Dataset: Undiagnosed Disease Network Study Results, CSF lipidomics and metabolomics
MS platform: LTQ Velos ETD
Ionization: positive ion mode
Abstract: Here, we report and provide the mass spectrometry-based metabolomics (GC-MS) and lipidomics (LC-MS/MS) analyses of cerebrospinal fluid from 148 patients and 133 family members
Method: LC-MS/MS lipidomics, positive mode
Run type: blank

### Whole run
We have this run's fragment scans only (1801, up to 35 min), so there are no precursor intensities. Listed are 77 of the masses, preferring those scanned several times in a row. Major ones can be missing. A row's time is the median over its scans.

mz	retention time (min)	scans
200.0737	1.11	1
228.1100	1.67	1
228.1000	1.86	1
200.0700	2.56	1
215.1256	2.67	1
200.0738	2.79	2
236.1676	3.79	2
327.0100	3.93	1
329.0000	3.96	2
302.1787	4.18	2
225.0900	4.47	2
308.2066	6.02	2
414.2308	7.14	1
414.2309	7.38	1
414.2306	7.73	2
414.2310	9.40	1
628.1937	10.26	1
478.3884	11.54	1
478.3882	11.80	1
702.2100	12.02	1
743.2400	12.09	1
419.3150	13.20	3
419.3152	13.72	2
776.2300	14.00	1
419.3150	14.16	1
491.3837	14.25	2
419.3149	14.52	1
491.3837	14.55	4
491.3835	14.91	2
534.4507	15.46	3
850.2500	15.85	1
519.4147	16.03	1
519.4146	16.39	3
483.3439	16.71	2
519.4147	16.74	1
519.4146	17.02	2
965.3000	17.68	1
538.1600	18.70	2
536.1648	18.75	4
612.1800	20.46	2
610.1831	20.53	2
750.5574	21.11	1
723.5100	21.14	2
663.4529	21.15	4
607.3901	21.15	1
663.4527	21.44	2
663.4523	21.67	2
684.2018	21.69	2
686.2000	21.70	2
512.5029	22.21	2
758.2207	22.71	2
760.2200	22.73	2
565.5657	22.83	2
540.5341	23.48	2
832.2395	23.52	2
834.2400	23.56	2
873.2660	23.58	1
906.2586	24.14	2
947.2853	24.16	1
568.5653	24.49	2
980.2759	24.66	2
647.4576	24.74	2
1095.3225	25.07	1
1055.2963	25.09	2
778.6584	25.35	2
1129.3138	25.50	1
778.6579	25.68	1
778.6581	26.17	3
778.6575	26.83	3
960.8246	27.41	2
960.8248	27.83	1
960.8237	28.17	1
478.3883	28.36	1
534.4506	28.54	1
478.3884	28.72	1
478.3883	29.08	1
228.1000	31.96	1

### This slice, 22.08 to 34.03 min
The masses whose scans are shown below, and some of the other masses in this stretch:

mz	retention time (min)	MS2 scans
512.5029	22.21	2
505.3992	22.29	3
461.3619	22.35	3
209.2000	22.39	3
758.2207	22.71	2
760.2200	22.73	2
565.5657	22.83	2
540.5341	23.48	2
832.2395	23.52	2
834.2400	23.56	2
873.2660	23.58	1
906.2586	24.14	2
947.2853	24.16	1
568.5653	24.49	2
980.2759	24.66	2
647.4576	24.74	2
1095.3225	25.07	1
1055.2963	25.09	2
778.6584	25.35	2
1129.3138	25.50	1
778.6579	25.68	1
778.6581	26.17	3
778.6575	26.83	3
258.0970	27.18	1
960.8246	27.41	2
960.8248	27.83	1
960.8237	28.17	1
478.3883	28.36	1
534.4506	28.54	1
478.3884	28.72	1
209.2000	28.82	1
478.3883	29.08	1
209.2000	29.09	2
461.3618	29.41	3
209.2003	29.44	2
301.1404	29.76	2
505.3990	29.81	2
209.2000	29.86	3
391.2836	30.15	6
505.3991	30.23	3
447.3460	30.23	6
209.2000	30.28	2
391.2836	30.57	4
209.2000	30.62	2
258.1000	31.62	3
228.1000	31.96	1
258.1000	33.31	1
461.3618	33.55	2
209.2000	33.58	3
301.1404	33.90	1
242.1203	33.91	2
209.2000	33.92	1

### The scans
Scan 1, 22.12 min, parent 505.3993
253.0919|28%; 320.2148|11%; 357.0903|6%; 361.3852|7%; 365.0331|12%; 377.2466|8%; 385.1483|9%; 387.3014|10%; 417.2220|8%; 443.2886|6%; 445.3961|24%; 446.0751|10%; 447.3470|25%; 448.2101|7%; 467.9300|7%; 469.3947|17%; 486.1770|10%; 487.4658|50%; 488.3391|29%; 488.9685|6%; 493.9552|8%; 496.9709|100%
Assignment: Best ion formula, uncertain: C30H53N2O4+. This scan alone may not settle the call. Much of the strong signal is not assigned to this ion.

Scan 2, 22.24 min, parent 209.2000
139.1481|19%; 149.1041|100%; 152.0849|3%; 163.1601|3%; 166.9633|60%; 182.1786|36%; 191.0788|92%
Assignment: Best ion formula, uncertain: C13H25N2+. This scan alone may not settle the call. Much of the strong signal is not assigned to this ion.

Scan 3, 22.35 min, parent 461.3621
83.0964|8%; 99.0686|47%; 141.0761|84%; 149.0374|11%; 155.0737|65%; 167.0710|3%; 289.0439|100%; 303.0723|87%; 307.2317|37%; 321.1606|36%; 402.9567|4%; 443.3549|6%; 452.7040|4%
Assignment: The ion is C29H49O4+. This scan alone may not settle the call. Much of the strong signal is not assigned to this ion.

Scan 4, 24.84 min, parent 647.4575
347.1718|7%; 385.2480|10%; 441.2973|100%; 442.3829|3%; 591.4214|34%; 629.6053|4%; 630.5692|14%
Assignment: Best ion formula, uncertain: C42H64O3P+. This scan alone may not settle the call.

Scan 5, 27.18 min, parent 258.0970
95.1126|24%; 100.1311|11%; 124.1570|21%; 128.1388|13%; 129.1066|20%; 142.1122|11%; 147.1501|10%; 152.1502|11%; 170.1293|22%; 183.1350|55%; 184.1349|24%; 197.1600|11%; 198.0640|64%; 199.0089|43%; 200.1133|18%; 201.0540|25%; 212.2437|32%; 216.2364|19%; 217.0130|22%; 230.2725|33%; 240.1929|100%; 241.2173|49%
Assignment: No annotation.

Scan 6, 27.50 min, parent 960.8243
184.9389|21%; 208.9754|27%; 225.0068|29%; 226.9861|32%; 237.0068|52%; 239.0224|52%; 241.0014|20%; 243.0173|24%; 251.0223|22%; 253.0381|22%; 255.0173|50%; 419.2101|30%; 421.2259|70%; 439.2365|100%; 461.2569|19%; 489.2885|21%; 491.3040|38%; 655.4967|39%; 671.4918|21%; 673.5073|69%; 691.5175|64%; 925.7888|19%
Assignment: Losses from the precursor: H2O + NH3 to 925.7888.

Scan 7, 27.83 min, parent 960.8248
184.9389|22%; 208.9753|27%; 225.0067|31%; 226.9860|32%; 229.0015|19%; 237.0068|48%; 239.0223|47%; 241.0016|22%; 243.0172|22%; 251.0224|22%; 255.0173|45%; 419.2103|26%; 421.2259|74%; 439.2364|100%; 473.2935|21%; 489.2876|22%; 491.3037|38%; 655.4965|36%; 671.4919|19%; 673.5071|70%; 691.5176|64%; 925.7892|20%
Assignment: Losses from the precursor: H2O + NH3 to 925.7892.

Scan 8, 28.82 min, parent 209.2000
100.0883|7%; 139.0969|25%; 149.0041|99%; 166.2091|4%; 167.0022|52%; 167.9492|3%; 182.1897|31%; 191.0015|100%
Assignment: Best ion formula, uncertain: C13H25N2+. This scan alone may not settle the call. Much of the strong signal is not assigned to this ion.

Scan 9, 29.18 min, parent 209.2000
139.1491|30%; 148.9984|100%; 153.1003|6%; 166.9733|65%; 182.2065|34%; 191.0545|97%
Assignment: The ion is C13H25N2+. This scan alone may not settle the call. Much of the strong signal is not assigned to this ion.

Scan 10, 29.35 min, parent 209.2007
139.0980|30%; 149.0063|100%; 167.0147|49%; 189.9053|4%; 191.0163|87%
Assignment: Likely siloxane background ion. This scan alone may not settle the call.

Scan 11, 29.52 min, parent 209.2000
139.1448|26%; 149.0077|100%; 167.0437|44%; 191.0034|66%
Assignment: Best ion formula, uncertain: C13H25N2+. This scan alone may not settle the call. Much of the strong signal is not assigned to this ion.

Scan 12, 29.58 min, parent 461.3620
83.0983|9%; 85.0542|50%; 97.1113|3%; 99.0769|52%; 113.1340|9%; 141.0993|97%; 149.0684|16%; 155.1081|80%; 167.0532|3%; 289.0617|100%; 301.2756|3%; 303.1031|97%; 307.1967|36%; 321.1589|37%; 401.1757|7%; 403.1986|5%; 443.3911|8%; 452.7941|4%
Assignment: Best ion formula, uncertain: C29H49O4+. Another ion of the same compound would help confirm this. Much of the strong signal is not assigned to this ion.

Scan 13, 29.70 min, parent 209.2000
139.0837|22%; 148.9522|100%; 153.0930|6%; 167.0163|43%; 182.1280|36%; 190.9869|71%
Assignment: Best ion formula, uncertain: C13H25N2+. This scan alone may not settle the call. Much of the strong signal is not assigned to this ion.

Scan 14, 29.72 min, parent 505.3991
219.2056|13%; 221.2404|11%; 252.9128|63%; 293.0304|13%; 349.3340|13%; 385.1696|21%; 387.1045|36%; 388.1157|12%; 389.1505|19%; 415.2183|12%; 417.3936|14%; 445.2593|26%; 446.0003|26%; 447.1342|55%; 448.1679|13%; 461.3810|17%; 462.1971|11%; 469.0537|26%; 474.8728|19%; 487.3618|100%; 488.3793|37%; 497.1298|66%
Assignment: Best ion formula, uncertain: C30H53N2O4+. This scan alone may not settle the call.

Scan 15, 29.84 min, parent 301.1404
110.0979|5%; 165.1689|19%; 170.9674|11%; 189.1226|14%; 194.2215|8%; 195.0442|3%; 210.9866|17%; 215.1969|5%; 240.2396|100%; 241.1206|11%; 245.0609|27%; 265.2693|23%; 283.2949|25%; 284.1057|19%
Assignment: Best ion formula, uncertain: C16H22NaO4+. Another ion of the same compound would help confirm this.

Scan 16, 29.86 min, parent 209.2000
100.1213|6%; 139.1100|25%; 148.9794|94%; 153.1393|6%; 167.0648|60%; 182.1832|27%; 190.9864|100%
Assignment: Best ion formula, uncertain: C13H25N2+. This scan alone may not settle the call. Much of the strong signal is not assigned to this ion.

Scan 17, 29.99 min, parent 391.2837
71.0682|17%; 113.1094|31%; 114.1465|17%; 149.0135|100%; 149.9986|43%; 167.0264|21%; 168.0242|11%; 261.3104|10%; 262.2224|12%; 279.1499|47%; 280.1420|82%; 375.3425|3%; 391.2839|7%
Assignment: Best ion formula, uncertain: C24H39O4+. This scan alone may not settle the call. Much of the strong signal is not assigned to this ion.

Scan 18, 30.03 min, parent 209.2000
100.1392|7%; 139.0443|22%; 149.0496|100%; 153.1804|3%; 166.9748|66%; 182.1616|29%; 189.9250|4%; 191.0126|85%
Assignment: Best ion formula, uncertain: C13H25N2+. This scan alone may not settle the call. Much of the strong signal is not assigned to this ion.

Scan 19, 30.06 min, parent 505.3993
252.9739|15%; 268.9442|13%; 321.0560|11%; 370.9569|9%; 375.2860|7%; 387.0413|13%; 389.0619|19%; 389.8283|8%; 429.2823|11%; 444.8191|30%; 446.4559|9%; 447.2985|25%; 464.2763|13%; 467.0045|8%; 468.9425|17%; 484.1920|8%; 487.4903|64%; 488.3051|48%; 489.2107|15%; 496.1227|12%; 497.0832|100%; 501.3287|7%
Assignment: Best ion formula, uncertain: C30H53N2O4+. This scan alone may not settle the call. Much of the strong signal is not assigned to this ion.

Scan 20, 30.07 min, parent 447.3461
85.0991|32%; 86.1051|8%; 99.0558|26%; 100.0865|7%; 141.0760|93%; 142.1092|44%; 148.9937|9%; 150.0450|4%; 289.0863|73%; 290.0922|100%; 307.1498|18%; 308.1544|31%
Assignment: Best ion formula, uncertain: C28H47O4+. This scan alone may not settle the call. Much of the strong signal is not assigned to this ion.

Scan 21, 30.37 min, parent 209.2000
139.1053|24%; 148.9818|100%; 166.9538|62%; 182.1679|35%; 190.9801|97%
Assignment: Likely siloxane background ion. This scan alone may not settle the call.

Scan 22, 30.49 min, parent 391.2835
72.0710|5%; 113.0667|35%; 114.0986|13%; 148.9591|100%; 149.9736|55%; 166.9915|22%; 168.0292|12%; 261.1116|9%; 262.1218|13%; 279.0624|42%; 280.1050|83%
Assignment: Best ion formula, uncertain: C24H39O4+. This scan alone may not settle the call. Much of the strong signal is not assigned to this ion.

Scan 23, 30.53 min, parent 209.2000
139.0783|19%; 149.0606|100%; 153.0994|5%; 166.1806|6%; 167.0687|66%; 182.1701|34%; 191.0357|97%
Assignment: Likely siloxane background ion. This scan alone may not settle the call.

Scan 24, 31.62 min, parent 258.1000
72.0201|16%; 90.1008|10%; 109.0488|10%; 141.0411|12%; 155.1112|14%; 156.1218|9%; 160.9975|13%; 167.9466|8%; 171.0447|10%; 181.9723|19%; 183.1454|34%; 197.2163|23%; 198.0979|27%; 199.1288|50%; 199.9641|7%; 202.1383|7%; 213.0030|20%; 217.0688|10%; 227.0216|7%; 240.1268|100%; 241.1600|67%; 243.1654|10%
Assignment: By mass alone: 109.0488 C3H9O4+.

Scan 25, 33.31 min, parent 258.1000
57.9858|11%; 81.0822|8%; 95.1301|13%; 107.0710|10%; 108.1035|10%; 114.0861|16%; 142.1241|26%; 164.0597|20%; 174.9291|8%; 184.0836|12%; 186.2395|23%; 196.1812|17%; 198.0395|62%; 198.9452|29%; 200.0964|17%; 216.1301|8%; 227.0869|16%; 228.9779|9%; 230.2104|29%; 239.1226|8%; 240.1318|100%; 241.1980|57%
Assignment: By mass alone: 142.1241 C8H16NO+, 107.0710 C4H11O3+.

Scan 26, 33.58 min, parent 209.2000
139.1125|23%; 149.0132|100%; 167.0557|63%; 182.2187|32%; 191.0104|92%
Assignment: Best ion formula, uncertain: C13H25N2+. This scan alone may not settle the call. Much of the strong signal is not assigned to this ion.

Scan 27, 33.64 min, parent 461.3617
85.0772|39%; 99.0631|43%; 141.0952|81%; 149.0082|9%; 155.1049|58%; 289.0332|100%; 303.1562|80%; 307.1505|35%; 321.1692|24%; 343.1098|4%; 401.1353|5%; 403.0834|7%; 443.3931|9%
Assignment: Best ion formula, uncertain: C29H49O4+. Another ion of the same compound would help confirm this. Much of the strong signal is not assigned to this ion.

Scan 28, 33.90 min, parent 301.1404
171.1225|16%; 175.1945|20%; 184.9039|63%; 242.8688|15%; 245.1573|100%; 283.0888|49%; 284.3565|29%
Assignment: The ion is C16H22NaO4+. Another ion of the same compound would help confirm this.

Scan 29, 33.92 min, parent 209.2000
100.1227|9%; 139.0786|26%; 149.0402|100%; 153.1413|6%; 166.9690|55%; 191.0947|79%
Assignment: Likely siloxane background ion. This scan alone may not settle the call.

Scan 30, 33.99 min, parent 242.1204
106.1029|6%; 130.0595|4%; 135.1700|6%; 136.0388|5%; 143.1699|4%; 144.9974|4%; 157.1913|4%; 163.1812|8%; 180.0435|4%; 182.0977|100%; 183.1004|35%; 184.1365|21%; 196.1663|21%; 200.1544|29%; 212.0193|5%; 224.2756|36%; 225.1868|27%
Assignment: Best ion formula, uncertain: C12H20NO2S+. This scan alone may not settle the call. Much of the strong signal is not assigned to this ion.

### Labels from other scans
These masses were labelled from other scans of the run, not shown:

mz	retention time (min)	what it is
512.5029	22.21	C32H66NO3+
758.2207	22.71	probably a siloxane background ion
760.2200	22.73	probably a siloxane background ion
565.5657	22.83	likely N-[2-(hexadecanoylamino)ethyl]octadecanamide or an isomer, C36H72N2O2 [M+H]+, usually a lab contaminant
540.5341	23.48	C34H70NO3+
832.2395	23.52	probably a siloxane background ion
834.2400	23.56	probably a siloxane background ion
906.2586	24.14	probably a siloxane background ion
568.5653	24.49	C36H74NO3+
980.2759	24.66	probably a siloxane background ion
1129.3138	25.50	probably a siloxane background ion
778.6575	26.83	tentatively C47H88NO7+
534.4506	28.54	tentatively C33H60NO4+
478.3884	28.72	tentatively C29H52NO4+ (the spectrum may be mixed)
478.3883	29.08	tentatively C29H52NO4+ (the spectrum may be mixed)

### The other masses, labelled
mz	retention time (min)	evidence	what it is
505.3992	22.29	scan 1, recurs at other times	tentatively C30H53N2O4+ (the spectrum may be mixed) (perhaps background, or a peak's tail)
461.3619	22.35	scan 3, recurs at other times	probably C29H49O4+ (the spectrum may be mixed) (perhaps background, or a peak's tail)
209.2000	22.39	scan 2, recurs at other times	tentatively C13H25N2+ (the spectrum may be mixed) (perhaps background, or a peak's tail)
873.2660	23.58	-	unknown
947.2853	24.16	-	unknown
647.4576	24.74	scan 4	tentatively C42H64O3P+
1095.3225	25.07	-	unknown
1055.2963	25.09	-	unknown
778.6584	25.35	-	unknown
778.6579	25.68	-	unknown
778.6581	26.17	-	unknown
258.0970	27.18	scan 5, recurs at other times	unknown (perhaps background, or a peak's tail)
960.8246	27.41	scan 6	unknown
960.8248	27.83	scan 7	unknown
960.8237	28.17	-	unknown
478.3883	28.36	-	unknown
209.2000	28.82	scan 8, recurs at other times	tentatively C13H25N2+ (the spectrum may be mixed) (perhaps background, or a peak's tail)
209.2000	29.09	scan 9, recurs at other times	probably C13H25N2+ (the spectrum may be mixed) (perhaps background, or a peak's tail)
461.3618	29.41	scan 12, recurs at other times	tentatively C29H49O4+ (the spectrum may be mixed) (perhaps background, or a peak's tail)
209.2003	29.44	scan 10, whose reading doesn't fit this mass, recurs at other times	unknown (perhaps background, or a peak's tail)
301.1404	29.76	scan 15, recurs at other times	tentatively C16H22NaO4+ (perhaps background, or a peak's tail)
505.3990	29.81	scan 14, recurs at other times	tentatively C30H53N2O4+ (perhaps background, or a peak's tail)
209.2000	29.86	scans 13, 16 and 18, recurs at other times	tentatively C13H25N2+ (the spectrum may be mixed) (perhaps background, or a peak's tail)
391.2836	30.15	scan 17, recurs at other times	tentatively C24H39O4+ (the spectrum may be mixed) (perhaps background, or a peak's tail)
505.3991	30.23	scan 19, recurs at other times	tentatively C30H53N2O4+ (the spectrum may be mixed) (perhaps background, or a peak's tail)
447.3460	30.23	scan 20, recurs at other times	tentatively C28H47O4+ (the spectrum may be mixed) (perhaps background, or a peak's tail)
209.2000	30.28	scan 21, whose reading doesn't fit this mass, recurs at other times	unknown (perhaps background, or a peak's tail)
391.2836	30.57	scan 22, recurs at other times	tentatively C24H39O4+ (the spectrum may be mixed) (perhaps background, or a peak's tail)
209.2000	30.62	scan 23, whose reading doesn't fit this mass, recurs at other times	unknown (perhaps background, or a peak's tail)
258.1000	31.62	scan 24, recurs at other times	unknown (perhaps background, or a peak's tail)
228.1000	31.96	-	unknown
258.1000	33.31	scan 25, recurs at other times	unknown (perhaps background, or a peak's tail)
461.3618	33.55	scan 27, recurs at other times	tentatively C29H49O4+ (the spectrum may be mixed) (perhaps background, or a peak's tail)
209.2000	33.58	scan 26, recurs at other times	tentatively C13H25N2+ (the spectrum may be mixed) (perhaps background, or a peak's tail)
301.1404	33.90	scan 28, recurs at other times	probably C16H22NaO4+ (perhaps background, or a peak's tail)
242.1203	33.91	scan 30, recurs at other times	tentatively C12H20NO2S+ (the spectrum may be mixed) (perhaps background, or a peak's tail)
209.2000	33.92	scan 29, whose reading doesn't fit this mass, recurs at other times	unknown (perhaps background, or a peak's tail)